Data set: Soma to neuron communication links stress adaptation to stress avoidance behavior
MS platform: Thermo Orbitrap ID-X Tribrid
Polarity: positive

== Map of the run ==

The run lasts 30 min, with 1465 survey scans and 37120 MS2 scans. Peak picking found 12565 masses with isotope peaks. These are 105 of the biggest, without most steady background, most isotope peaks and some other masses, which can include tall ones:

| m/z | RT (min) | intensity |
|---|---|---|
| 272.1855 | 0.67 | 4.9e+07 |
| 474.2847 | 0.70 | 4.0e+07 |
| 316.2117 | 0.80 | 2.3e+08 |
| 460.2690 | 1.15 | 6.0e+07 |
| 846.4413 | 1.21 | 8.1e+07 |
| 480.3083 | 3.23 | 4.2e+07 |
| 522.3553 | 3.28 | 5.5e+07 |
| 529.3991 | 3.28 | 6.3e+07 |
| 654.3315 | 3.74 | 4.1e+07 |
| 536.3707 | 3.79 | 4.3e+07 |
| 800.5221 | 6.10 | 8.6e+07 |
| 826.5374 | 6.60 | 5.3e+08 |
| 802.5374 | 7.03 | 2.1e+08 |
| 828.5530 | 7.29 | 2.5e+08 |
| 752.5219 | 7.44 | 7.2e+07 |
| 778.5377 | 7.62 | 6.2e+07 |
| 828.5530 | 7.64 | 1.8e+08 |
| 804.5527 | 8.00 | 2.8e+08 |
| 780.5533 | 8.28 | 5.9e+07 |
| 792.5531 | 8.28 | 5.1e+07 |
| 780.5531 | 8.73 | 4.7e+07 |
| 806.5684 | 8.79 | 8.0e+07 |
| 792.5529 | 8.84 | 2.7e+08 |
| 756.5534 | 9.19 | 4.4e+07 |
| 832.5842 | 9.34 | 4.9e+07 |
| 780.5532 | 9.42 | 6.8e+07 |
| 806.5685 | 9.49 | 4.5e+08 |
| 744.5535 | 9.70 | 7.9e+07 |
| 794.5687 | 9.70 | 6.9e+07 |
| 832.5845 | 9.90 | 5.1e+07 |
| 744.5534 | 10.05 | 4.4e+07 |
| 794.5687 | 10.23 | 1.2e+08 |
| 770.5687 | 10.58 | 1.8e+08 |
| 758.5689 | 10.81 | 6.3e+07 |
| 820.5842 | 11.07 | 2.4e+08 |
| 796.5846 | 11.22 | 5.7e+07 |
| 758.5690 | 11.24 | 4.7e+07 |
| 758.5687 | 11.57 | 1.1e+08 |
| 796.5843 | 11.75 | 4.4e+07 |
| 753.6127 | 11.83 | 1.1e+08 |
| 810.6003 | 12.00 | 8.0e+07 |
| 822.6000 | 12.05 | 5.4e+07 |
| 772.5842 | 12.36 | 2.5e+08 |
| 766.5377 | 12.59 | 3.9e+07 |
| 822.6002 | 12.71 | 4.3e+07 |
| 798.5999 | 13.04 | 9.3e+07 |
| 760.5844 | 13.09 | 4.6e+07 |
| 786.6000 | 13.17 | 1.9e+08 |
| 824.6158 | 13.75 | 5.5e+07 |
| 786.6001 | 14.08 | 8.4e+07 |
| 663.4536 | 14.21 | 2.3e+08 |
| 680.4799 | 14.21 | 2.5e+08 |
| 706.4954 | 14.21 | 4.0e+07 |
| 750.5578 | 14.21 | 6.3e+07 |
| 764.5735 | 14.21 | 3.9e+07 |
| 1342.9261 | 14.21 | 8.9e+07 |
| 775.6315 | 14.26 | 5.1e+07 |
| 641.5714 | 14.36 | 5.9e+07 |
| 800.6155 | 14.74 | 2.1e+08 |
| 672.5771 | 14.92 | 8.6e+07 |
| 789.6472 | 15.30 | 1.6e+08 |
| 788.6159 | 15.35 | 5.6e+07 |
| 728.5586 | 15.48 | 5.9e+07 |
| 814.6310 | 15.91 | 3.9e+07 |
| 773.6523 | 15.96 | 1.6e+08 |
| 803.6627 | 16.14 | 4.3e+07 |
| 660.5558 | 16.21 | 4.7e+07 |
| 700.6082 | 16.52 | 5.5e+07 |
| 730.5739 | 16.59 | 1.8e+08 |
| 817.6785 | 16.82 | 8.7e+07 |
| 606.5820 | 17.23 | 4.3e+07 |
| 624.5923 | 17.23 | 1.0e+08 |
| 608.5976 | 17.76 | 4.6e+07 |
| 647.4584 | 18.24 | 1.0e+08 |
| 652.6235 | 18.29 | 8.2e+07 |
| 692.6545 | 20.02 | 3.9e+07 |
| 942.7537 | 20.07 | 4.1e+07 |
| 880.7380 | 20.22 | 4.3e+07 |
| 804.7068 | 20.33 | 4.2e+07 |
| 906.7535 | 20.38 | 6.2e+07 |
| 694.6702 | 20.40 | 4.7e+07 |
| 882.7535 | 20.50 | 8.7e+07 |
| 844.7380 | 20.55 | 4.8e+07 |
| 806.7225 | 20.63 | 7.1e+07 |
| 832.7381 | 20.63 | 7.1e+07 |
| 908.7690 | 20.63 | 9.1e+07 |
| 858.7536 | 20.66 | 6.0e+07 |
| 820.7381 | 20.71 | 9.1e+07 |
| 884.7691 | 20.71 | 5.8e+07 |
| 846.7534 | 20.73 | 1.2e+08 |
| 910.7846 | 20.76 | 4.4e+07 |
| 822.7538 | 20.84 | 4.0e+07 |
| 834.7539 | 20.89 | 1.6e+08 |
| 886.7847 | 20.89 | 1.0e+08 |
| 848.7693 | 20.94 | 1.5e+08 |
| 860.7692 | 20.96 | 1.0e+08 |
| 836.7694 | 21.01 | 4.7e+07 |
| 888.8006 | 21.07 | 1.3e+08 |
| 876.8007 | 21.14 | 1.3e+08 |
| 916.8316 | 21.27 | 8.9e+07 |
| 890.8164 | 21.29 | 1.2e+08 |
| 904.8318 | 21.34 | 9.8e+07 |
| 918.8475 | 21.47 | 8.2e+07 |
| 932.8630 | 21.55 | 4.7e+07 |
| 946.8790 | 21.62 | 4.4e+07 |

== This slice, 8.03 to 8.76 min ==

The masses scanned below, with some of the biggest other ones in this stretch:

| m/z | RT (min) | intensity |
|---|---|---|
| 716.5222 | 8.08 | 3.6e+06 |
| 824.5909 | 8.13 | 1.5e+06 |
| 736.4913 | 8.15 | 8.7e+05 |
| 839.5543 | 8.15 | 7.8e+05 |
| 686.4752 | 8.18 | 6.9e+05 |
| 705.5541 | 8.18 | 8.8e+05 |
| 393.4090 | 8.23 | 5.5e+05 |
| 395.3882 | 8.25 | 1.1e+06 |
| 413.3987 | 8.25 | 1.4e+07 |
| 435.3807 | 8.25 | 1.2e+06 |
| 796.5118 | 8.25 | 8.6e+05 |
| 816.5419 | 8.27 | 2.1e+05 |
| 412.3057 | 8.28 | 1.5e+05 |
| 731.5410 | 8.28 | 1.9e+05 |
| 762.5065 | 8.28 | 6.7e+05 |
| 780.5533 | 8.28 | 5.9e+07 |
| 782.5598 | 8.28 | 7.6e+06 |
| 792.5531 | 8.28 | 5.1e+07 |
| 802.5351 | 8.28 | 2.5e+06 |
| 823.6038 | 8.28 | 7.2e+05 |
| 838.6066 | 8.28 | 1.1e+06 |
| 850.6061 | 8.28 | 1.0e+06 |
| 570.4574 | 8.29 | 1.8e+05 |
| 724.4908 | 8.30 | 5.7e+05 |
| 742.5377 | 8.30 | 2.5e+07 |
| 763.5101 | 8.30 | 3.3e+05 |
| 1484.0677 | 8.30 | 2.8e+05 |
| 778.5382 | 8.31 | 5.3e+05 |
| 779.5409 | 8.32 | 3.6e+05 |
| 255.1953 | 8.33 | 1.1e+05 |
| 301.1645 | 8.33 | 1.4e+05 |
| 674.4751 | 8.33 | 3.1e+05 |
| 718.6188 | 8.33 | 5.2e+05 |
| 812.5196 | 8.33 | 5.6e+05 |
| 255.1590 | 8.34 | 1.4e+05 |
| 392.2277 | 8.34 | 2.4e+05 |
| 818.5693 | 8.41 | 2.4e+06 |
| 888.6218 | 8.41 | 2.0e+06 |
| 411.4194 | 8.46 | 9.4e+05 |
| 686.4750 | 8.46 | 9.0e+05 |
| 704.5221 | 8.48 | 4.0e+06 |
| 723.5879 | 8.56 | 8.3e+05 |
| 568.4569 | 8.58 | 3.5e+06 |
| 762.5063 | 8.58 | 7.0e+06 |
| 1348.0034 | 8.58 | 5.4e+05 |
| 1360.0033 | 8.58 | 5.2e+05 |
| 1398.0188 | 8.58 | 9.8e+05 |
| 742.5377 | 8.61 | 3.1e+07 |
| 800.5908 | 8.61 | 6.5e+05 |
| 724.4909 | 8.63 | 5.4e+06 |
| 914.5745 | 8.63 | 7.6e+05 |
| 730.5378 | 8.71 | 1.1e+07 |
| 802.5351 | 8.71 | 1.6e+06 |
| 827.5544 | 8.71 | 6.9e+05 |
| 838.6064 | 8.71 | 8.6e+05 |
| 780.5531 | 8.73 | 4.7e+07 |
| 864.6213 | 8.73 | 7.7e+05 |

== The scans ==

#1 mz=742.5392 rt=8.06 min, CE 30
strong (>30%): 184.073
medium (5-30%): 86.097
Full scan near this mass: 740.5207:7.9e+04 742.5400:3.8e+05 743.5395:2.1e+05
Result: Ion formula C41H77NO8P+; adduct and structure open. Class: Glycerophospholipids.
Peaks: 184.073 C5H15NO4P+ | 86.097 C5H12N+

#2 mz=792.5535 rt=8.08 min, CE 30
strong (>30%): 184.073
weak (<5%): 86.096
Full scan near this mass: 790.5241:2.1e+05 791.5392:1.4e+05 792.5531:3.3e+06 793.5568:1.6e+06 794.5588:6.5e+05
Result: Tentative composition C45H79NO8P+.
Peaks: 184.073 C5H15NO4P+

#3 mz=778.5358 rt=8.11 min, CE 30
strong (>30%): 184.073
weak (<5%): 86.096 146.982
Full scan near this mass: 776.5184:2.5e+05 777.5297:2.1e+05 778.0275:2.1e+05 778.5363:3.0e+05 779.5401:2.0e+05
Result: Ion C44H77NO8P+, likely [M+H]+ of C44H76NO8P; structure open. Class: Glycerophospholipids.
Peaks: 184.073 C5H15NO4P+ | 86.096 C5H12N+

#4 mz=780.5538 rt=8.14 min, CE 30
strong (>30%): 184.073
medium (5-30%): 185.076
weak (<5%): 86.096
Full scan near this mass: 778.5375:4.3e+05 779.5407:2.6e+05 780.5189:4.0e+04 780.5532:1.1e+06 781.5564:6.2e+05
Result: Ion C44H79NO8P+, likely [M+H]+ of C44H78NO8P; structure open. Class: Glycerophospholipids.
Peaks: 184.073 C5H15NO4P+

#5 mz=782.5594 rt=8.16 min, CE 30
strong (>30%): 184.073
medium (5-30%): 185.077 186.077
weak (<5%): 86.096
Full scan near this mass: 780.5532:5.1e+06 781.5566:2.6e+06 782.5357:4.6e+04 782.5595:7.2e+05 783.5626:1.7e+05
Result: Tentatively the lipid PC 36:5 (C44H78NO8P, [M+H]+). The selected precursor is its M+2 isotope peak.

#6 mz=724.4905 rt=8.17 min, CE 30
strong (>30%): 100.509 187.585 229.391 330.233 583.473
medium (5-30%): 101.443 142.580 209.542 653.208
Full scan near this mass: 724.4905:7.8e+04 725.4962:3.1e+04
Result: Ion C40H71NO8P+, likely [M+H]+ of C40H70NO8P; structure open. Much of the strong signal is not assigned to this ion.

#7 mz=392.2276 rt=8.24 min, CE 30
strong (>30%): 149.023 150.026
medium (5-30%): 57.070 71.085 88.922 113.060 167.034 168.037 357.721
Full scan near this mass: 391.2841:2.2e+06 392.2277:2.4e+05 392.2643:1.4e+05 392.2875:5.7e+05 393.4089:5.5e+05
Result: Tentative composition C18H34NO8+. Another ion of the same compound would help confirm this. The spectrum may be mixed.
Peaks: 167.034 C8H7O4+ | 149.023 C8H5O3+ | 113.060 C6H9O2+ | 71.085 C5H11+ | 57.070 C4H9+

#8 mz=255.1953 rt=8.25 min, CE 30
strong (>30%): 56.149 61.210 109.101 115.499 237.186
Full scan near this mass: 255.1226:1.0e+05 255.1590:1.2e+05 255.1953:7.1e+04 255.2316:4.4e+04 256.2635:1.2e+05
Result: Tentative composition C15H27O3+. A better scan would help confirm this. Much of the strong signal is not assigned to this ion. The spectrum may be mixed.

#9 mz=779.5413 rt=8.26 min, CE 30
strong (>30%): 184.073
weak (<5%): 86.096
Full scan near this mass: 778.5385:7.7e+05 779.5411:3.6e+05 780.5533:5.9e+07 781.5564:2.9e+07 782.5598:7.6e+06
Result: Likely the lipid PC 36:6 (C44H76NO8P, [M+H]+). The selected precursor is its M+1 isotope peak.

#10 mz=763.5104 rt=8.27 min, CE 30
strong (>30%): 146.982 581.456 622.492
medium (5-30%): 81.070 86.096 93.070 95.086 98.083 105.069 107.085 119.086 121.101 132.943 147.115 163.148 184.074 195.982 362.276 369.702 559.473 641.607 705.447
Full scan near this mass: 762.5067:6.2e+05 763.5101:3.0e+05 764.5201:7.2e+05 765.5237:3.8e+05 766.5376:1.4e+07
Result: Tentative composition C43H73NO8P+. Class: Glycerophospholipids. The selected precursor is its M+1 isotope peak.

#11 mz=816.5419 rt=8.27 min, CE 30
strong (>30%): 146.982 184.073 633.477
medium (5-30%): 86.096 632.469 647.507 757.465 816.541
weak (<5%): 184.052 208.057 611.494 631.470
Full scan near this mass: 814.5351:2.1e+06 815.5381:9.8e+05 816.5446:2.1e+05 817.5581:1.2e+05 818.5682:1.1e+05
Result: Tentative composition C45H78NNaO8P+. The selected precursor is its M+2 isotope peak.

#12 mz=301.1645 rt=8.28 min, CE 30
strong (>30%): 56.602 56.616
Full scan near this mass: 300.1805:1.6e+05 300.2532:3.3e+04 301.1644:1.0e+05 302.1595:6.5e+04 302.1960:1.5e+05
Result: Tentative composition C15H25O6+. Another ion of the same compound would help confirm this. Much of the strong signal is not assigned to this ion.

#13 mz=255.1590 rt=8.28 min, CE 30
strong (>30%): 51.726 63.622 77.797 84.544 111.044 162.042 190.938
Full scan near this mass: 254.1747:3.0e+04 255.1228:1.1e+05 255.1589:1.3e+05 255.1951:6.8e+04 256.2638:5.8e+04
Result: Tentative composition C14H23O4+. A better scan would help confirm this. Much of the strong signal is not assigned to this ion. The spectrum may be mixed.

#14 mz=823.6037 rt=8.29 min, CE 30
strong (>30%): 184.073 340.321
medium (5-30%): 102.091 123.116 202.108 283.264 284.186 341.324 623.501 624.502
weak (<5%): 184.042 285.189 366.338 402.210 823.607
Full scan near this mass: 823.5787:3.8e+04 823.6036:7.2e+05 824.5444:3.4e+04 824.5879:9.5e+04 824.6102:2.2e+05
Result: Low-mass fragments fit 123.116 C9H15+, 102.091 C5H12NO+.

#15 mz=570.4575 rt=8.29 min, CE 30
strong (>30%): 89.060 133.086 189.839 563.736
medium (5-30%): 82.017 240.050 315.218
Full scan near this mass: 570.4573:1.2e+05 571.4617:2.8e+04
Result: Tentative composition C29H64NO9+.
Peaks: 133.086 C6H13O3+ | 89.060 C4H9O2+

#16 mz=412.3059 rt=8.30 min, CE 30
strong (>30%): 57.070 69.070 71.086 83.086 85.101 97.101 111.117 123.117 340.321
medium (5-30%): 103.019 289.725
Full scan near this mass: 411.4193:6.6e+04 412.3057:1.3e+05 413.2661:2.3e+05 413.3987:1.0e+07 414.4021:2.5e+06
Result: Tentative composition C23H42NO5+.
Peaks: 340.321 C21H42NO2+ | 123.117 C9H15+ | 111.117 C8H15+ | 97.101 C7H13+ | 85.101 C6H13+ | 83.086 C6H11+ | 71.086 C5H11+ | 69.070 C5H9+ | 57.070 C4H9+

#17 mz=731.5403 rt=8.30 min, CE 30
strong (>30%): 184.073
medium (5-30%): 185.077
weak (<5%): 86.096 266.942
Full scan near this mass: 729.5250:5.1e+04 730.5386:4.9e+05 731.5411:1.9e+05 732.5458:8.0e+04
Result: Ion formula C40H77NO8P+; adduct and structure open. The selected precursor is its M+1 isotope peak.

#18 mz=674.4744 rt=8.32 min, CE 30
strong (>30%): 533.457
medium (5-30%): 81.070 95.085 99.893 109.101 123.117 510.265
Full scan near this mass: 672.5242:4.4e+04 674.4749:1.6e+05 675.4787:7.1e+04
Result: phosphatidylethanolamine; PE 31:2; C36H68NO8P; [M+H]+. Sum composition; the individual chains are not resolved.
Peaks: 533.457 C34H61O4+ | 123.117 C9H15+ | 109.101 C8H13+ | 95.085 C7H11+ | 81.070 C6H9+

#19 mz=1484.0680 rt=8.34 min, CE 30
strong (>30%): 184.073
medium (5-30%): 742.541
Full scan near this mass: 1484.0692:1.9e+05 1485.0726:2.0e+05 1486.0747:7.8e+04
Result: Tentative composition C82H153N2O16P2+.
Peaks: 184.073 C5H15NO4P+

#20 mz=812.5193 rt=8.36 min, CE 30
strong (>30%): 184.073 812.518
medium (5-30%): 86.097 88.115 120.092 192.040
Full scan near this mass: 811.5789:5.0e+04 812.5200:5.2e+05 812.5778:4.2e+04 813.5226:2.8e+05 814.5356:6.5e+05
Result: Ion formula C45H76NNaO8P+; adduct and structure open. Another ion of the same compound would help confirm this.
Peaks: 812.518 C45H76NNaO8P+ precursor | 192.040 C4H12NNaO4P+ | 86.097 C5H12N+

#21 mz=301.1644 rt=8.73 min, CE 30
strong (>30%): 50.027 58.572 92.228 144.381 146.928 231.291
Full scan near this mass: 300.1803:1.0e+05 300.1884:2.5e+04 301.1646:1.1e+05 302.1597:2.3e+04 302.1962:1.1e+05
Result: Tentative composition C15H25O6+. Another ion of the same compound would help confirm this. Much of the strong signal is not assigned to this ion.

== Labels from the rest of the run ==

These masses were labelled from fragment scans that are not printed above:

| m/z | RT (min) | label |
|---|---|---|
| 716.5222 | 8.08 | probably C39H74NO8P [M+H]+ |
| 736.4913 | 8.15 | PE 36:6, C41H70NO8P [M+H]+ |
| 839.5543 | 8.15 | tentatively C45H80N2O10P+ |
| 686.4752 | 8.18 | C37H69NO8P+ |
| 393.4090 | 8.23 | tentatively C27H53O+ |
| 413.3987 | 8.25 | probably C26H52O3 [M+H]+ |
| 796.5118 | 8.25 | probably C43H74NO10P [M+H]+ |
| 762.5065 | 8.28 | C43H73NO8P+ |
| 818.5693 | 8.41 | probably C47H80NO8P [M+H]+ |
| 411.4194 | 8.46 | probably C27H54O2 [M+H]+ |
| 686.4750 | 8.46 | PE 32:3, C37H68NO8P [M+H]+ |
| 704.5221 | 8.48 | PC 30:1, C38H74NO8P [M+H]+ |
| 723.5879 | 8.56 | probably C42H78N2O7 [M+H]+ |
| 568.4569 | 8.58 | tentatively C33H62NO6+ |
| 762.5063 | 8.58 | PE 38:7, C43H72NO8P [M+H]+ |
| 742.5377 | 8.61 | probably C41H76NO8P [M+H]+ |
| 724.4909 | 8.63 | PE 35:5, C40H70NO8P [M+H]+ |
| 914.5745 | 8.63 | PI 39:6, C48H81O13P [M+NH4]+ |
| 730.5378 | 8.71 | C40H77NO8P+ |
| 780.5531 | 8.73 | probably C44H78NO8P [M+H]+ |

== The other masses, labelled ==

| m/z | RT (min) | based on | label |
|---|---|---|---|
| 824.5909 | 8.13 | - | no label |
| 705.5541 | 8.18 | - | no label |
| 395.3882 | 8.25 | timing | probably [M+H-H2O]+ of the molecule that gives 413.3987 (C26H52O3) |
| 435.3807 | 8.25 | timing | probably [M+Na]+ of the molecule that gives 413.3987 (C26H52O3) |
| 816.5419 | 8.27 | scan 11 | perhaps an isotope peak of C45H78NNaO8P+ |
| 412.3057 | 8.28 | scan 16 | tentatively C23H42NO5+ |
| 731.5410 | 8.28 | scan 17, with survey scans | probably an isotope peak of 730.5385 |
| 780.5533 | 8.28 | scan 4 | probably C44H78NO8P [M+H]+ |
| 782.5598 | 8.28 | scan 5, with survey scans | probably an isotope peak of 780.5533 |
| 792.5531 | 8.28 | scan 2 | tentatively C45H79NO8P+ |
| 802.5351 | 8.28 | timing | probably [M+Na]+ of the molecule that gives 780.5533 (C44H78NO8P) |
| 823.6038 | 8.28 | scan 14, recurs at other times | no label (perhaps background, or a peak's tail) |
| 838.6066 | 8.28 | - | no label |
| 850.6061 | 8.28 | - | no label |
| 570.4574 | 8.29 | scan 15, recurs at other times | tentatively C29H64NO9+ (perhaps background, or a peak's tail) |
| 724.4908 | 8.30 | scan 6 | probably C40H70NO8P [M+H]+ (the spectrum may be mixed) |
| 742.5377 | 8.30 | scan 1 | C41H77NO8P+ |
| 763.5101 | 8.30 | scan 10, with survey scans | probably an isotope peak of 762.5065 |
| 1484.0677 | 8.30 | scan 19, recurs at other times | tentatively C82H153N2O16P2+ (perhaps background, or a peak's tail) |
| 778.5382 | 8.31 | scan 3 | probably C44H76NO8P [M+H]+ |
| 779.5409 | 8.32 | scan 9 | perhaps an isotope peak of C44H77NO8P+ |
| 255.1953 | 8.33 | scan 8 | tentatively C15H27O3+ (the spectrum may be mixed) |
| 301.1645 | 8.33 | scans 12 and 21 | tentatively C15H25O6+ (the spectrum may be mixed) |
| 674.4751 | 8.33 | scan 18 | PE 31:2, C36H68NO8P [M+H]+ |
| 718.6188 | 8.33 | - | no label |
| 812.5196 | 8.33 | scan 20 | probably C45H76NNaO8P+ |
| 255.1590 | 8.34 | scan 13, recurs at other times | tentatively C14H23O4+ (the spectrum may be mixed) (perhaps background, or a peak's tail) |
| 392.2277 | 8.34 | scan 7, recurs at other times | tentatively C18H34NO8+ (the spectrum may be mixed) (perhaps background, or a peak's tail) |
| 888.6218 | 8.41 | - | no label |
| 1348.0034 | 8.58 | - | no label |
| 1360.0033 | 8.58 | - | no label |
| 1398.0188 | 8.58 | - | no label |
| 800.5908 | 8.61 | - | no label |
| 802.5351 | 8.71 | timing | probably [M+Na]+ of the molecule that gives 780.5531 (C44H78NO8P) |
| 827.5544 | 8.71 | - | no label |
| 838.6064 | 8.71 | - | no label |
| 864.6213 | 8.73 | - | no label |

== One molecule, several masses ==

- At 8.25 min, 3 masses probably come from one molecule, C26H52O3: 413.3987 [M+H]+, 435.3807 [M+Na]+ and 395.3882 [M+H-H2O]+.
- At 8.28 min, 2 masses probably come from one molecule, C44H78NO8P: 780.5533 [M+H]+ and 802.5351 [M+Na]+.
- At 8.73 min, 2 masses probably come from one molecule, C44H78NO8P: 780.5531 [M+H]+ and 802.5351 [M+Na]+.